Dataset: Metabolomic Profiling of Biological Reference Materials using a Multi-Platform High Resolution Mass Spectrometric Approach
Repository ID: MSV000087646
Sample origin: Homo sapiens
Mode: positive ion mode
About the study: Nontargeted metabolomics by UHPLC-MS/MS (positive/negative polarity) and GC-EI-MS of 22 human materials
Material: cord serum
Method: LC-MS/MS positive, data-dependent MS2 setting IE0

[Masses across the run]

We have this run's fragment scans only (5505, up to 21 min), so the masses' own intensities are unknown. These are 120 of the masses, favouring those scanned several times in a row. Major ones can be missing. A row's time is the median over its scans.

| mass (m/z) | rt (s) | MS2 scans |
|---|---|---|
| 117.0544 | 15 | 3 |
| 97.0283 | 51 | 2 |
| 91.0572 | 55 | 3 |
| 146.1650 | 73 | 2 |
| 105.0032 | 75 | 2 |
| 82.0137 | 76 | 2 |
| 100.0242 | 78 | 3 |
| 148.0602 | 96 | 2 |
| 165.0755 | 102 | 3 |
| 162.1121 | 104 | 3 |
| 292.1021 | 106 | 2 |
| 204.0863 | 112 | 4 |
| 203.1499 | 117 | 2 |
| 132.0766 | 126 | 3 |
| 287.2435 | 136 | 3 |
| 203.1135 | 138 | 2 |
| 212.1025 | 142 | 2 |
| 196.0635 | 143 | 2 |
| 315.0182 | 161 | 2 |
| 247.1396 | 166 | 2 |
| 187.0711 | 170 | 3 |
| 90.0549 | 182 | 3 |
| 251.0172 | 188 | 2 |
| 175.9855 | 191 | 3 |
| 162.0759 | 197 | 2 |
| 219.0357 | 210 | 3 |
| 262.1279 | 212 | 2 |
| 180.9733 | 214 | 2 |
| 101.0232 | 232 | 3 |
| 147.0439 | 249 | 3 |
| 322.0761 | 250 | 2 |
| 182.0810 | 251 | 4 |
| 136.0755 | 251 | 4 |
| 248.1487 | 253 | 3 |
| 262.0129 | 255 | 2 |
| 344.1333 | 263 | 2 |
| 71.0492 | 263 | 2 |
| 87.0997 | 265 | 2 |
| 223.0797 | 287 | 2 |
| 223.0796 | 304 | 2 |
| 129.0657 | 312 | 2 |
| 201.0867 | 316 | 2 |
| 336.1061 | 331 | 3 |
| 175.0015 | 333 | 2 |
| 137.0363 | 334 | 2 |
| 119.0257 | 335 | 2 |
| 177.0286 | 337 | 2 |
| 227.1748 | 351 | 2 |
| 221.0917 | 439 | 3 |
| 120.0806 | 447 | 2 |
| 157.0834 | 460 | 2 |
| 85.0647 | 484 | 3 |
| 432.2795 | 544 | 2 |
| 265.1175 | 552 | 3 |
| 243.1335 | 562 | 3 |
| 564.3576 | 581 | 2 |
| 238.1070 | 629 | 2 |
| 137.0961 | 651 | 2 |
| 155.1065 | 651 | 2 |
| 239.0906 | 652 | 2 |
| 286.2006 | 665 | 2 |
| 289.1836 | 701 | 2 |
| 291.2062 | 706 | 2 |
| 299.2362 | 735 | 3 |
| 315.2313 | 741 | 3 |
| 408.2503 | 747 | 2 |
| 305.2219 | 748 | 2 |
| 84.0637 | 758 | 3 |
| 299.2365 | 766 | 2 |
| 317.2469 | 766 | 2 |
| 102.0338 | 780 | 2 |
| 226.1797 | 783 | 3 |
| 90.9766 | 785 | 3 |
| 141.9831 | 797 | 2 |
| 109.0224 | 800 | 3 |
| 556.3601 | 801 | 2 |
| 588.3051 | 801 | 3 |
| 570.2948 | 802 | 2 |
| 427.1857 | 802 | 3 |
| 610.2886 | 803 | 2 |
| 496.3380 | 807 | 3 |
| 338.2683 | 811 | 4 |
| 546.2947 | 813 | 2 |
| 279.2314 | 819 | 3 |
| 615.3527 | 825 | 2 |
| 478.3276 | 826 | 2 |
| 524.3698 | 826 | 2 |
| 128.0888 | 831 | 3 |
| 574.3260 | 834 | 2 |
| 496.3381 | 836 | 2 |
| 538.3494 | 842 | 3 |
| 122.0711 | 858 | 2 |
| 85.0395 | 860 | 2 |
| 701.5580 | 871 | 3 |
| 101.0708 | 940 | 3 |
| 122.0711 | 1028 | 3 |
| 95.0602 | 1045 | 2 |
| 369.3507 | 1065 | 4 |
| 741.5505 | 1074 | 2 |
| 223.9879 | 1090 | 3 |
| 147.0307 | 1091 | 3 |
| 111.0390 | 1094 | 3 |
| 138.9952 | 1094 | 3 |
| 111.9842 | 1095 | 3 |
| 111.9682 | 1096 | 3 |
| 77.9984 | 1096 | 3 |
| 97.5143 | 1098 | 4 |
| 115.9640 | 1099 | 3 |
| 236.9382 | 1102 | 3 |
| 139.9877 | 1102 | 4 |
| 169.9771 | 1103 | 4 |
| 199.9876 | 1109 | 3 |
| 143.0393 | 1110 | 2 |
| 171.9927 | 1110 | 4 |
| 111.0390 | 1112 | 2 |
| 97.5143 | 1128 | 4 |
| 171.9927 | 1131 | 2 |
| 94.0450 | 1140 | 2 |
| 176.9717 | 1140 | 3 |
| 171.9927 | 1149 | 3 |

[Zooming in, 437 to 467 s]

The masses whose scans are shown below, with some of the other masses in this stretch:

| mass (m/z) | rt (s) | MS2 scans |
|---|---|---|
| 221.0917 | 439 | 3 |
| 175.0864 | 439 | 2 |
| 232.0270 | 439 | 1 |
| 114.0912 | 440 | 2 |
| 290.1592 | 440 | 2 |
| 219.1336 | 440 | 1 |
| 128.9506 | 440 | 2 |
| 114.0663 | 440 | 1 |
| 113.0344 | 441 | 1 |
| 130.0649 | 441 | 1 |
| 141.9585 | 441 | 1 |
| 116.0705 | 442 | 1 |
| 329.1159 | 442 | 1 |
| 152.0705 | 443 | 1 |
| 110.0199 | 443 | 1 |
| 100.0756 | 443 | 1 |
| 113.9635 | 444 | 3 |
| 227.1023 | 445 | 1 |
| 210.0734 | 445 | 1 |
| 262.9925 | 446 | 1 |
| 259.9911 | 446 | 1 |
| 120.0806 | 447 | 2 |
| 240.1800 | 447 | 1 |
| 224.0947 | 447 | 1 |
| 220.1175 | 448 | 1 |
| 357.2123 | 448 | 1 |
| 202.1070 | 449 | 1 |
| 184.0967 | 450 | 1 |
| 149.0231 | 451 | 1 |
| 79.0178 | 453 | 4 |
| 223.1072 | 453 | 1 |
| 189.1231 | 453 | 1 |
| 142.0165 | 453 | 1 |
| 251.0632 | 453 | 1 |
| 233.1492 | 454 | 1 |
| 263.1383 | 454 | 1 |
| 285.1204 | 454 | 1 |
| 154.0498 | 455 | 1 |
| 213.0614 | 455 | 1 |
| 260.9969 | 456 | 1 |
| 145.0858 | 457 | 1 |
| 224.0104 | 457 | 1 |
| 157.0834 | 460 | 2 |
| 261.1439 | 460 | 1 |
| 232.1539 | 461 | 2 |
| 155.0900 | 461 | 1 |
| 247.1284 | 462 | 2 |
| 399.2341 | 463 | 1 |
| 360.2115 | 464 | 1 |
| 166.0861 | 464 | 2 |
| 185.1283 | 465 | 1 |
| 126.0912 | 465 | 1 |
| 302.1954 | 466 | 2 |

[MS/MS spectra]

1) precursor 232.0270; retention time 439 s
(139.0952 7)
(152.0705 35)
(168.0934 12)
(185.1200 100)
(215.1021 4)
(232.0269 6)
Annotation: The ion is C8H10NO5S+. Much of the strong signal is not assigned to this ion.

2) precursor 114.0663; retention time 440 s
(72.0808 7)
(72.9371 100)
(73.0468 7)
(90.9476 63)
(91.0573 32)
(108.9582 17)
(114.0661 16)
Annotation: Best ion formula, uncertain: C4H8N3O+. May be an in-source fragment. Much of the strong signal is not assigned to this ion.

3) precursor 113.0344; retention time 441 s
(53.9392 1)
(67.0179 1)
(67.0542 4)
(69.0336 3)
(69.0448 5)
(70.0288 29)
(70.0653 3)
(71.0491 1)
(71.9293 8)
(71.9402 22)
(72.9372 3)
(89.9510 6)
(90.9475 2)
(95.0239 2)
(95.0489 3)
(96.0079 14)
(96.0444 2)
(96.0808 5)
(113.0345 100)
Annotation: Tentatively Uracil, O=c1cc[nH]c(=O)[nH]1 (C4H4N2O2, [M+H]+).

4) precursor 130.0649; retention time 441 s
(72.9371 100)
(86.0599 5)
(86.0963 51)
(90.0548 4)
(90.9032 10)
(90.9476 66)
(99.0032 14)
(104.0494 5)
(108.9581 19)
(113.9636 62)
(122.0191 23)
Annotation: The ion is C9H8N+. A better scan would help confirm this. Much of the strong signal is not assigned to this ion.

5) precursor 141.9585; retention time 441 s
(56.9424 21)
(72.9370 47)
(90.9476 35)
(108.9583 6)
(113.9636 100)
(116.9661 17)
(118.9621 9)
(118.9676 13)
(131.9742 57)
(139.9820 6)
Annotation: Reads as inorganic or metal-containing ion. (p = 0.80)

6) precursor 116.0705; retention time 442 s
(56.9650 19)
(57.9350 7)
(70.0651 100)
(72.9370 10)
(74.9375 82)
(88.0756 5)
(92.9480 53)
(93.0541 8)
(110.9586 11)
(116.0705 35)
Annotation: The ion is C5H10NO2+. May be an in-source fragment. Much of the strong signal is not assigned to this ion.

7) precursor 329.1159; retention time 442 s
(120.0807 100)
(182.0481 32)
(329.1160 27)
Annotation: Candidate ion formulas, none certain: C14H21N2O5S+, score 0.57; C17H18ClN4O+, score 0.43. Top candidate: [M+H]+ of C14H20N2O5S. Assuming C14H21N2O5S+: fragments: 182.0481 C5H12NO4S+, 120.0807 C8H10N+. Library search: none.

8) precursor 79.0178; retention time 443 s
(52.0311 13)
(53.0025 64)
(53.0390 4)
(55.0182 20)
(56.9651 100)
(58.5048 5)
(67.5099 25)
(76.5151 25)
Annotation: The ion is C5H3O+. May be an in-source fragment.

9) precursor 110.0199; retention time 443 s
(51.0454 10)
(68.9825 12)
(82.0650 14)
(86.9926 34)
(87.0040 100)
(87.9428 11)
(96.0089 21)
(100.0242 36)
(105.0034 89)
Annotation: Reads as inorganic or metal-containing ion. (p = 0.65)

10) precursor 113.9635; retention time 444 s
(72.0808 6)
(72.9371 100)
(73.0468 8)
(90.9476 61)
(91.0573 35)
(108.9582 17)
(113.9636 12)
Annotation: Reads as iron adduct ion (FeC2H4NO+). (p = 0.97)

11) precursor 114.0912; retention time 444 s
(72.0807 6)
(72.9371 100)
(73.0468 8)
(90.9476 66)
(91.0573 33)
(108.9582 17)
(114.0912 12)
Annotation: The ion is C6H12NO+. This ion alone may not settle the call. Much of the strong signal is not assigned to this ion.

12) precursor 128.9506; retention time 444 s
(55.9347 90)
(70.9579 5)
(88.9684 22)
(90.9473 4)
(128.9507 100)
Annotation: Reads as inorganic or metal-containing ion. (p = 0.80)

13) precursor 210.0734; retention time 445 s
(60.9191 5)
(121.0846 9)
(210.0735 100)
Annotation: The ion is C8H13NNaO4+. This ion alone may not settle the call.

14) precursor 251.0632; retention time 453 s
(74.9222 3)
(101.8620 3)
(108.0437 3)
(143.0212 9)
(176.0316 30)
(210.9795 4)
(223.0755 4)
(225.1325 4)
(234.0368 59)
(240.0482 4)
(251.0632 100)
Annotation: Best ion formula, uncertain: C9H12N2NaO5+. This ion alone may not settle the call. (p = 0.74).
Fragment ions:
m/z 251.0632 precursor
m/z 234.0368 C9H9NNaO5+ (NH3 lost)
m/z 176.0316 C7H7NNaO3+ (C2H5NO2 lost)
m/z 143.0212 C6H4N2NaO+
m/z 108.0437 C6H6NO+

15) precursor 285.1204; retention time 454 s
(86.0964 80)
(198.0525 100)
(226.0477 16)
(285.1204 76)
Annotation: The ion is C14H18N2NaO3+. This ion alone may not settle the call. (p = 0.97).
Fragment ions:
m/z 285.1204 precursor
m/z 226.0477 C11H9NNaO3+ (C3H9N lost)
m/z 198.0525 C10H9NNaO2+ (C4H9NO lost)
m/z 86.0964 C5H12N+

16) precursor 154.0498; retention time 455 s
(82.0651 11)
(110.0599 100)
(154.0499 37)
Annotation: The ion is C7H8NO3+. (p = 1.00).
Fragment ions:
m/z 154.0499 precursor
m/z 110.0599 C6H8NO+ (CO2 lost)
m/z 82.0651 C5H8N+ (C2O3 lost)

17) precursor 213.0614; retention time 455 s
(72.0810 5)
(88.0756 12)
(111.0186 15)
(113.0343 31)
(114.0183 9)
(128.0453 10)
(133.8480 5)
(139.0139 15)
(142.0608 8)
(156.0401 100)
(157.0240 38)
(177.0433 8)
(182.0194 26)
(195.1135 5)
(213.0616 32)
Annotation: Ion C7H9N4O4+, likely [M+H]+ of C7H8N4O4; structure open. (p = 0.98).
Fragment ions:
m/z 213.0616 precursor
m/z 182.0194 C6H4N3O4+ (CH5N lost)
m/z 157.0240 C5H5N2O4+ (C2H4N2 lost)
m/z 156.0401 C5H6N3O3+ (C2H3NO lost)
m/z 142.0608 C5H8N3O2+ (C2HNO2 lost)
m/z 139.0139 C5H3N2O3+ (C2H6N2O lost)
m/z 128.0453 C4H6N3O2+ (C3H3NO2 lost)
m/z 114.0183 C4H4NO3+ (C3H5N3O lost)
m/z 113.0343 C4H5N2O2+
m/z 111.0186 C4H3N2O2+

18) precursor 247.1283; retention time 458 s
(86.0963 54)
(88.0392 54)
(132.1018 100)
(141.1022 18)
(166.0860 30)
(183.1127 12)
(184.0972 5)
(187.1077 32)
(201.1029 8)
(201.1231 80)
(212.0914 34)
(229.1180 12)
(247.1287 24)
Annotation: C10H18N2O5, [M+H]+: aspartylleucine or an isomer (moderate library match). CC(C)CC(NC(=O)C(N)CC(=O)O)C(=O)O. Compound class: Organic acids and derivatives > Carboxylic acids and derivatives.
Fragment ions:
m/z 247.1287 precursor
m/z 229.1180 C10H17N2O4+ (H2O lost)
m/z 212.0914 C10H14NO4+ (H2O + NH3 lost)
m/z 201.1231 C9H17N2O3+ (CH2O2 lost)
m/z 187.1077 C8H15N2O3+ (C2H4O2 lost)
m/z 184.0972 C9H14NO3+ (CH5NO2 lost)
m/z 183.1127 C9H15N2O2+ (CH2O2 + H2O lost)
m/z 166.0860 C9H12NO2+
m/z 141.1022 C7H13N2O+
m/z 132.1018 C6H14NO2+
m/z 88.0392 C3H6NO2+
m/z 86.0963 C5H12N+

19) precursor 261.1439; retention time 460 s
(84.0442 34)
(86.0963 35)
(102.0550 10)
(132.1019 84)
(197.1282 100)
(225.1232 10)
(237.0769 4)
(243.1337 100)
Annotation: The ion is C11H21N2O5+. (p = 1.00). Class: Carboxylic acids and derivatives.
Fragment ions:
m/z 243.1337 C11H19N2O4+ (H2O lost)
m/z 225.1232 C11H17N2O3+ (2 H2O lost)
m/z 197.1282 C10H17N2O2+ (CH2O2 + H2O lost)
m/z 132.1019 C6H14NO2+
m/z 102.0550 C4H8NO2+
m/z 86.0963 C5H12N+
m/z 84.0442 C4H6NO+

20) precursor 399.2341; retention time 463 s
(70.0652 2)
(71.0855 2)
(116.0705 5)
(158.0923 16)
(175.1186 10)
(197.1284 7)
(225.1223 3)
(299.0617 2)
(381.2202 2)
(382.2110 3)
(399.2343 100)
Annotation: Ion C17H31N6O5+, likely [M+H]+ of C17H30N6O5; structure open. (p = 0.96). Class: Polypeptides.
Fragment ions:
m/z 399.2343 precursor
m/z 225.1223 C11H17N2O3+
m/z 197.1284 C10H17N2O2+
m/z 175.1186 C6H15N4O2+
m/z 158.0923 C6H12N3O2+
m/z 116.0705 C5H10NO2+
m/z 71.0855 C5H11+
m/z 70.0652 C4H8N+
Chance of each structure for C17H30N6O5 [M+H]+:
CC(C)CC(NC(=O)C1CCC(=O)N1)C(=O)NC(CCCN=C(N)N)C(=O)O: 45%
Pyroglutamylisoleucylarginine, CCC(C)C(NC(=O)C1CCC(=O)N1)C(=O)NC(CCCN=C(N)N)C(=O)O: 12%
not listed: 43%

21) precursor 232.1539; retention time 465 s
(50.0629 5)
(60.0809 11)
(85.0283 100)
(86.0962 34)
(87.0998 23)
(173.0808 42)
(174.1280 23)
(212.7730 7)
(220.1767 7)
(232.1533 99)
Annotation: CAR 4:0, C11H21NO4, [M+H]+; acylcarnitine by its class-specific fragments. The spectrum gives chain length, not branching or attachment site.
Fragment ions:
m/z 232.1533 precursor
m/z 173.0808 C8H13O4+ (C3H9N lost)
m/z 86.0962 C5H12N+
m/z 85.0283 C4H5O2+
m/z 60.0809 C3H10N+

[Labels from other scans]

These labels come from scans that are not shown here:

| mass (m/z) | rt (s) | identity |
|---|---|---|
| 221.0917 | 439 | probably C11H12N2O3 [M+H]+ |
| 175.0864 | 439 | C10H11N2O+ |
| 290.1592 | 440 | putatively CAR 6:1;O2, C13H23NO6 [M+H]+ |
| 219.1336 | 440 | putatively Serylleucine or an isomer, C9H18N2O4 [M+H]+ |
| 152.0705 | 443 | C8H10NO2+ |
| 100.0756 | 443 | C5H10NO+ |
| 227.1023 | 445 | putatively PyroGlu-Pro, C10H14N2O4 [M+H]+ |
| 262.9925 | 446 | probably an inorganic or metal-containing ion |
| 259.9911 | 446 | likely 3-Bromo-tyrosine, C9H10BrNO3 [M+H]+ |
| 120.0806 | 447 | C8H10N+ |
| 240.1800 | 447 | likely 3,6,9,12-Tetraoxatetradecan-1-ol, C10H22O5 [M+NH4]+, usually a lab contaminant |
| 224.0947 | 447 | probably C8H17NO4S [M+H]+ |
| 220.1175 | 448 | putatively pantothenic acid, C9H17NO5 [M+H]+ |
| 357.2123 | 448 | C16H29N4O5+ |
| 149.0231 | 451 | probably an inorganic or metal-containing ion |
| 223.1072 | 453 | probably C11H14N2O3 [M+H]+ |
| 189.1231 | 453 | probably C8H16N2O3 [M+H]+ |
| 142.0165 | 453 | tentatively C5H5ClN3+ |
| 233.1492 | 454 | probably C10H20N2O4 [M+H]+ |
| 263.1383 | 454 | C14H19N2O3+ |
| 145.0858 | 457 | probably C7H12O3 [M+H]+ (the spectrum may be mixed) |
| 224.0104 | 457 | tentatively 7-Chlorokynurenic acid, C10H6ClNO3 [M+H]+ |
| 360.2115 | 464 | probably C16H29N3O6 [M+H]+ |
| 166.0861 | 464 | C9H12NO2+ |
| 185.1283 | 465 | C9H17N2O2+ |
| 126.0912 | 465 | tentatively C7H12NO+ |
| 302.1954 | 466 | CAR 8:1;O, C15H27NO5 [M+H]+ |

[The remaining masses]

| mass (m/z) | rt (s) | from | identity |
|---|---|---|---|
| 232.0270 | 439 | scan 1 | probably C8H10NO5S+ (the spectrum may be mixed) |
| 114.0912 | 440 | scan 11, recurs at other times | probably C6H12NO+ (the spectrum may be mixed) (perhaps background, or a peak's tail) |
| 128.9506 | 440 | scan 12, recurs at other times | probably an inorganic or metal-containing ion (perhaps background, or a peak's tail) |
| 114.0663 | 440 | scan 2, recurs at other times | tentatively C4H8N3O+ (the spectrum may be mixed) (perhaps background, or a peak's tail) |
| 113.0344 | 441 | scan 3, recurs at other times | tentatively Uracil, C4H4N2O2 [M+H]+ (perhaps background, or a peak's tail) |
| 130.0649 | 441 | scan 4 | probably C9H8N+ (the spectrum may be mixed) |
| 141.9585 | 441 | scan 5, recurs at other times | probably an inorganic or metal-containing ion (perhaps background, or a peak's tail) |
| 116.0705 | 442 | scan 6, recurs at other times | probably C5H10NO2+ (the spectrum may be mixed) (perhaps background, or a peak's tail) |
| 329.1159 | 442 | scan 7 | unknown |
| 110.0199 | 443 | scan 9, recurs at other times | probably an inorganic or metal-containing ion (perhaps background, or a peak's tail) |
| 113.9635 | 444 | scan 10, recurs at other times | probably an iron adduct ion (perhaps background, or a peak's tail) |
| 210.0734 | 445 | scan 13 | probably C8H13NNaO4+ |
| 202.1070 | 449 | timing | probably [M+H-H2O]+ of the molecule that gives 220.1175 (putatively pantothenic acid) |
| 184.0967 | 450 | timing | probably [M+H-2H2O]+ of the molecule that gives 220.1175 (putatively pantothenic acid) |
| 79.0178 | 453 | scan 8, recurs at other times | probably C5H3O+ (perhaps background, or a peak's tail) |
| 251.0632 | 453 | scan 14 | tentatively C9H12N2NaO5+ |
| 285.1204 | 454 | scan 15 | probably C14H18N2NaO3+ |
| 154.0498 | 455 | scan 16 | C7H8NO3+ |
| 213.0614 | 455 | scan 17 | probably C7H8N4O4 [M+H]+ |
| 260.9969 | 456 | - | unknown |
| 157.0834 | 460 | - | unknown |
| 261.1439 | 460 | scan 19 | C11H21N2O5+ |
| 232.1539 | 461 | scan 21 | CAR 4:0, C11H21NO4 [M+H]+ |
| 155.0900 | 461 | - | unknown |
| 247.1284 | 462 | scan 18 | tentatively aspartylleucine or an isomer, C10H18N2O5 [M+H]+ |
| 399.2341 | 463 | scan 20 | probably C17H30N6O5 [M+H]+ |

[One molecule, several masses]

- At 448 s, 3 masses probably come from one molecule, putatively pantothenic acid (C9H17NO5): 220.1175 [M+H]+, 202.1070 [M+H-H2O]+ and 184.0967 [M+H-2H2O]+.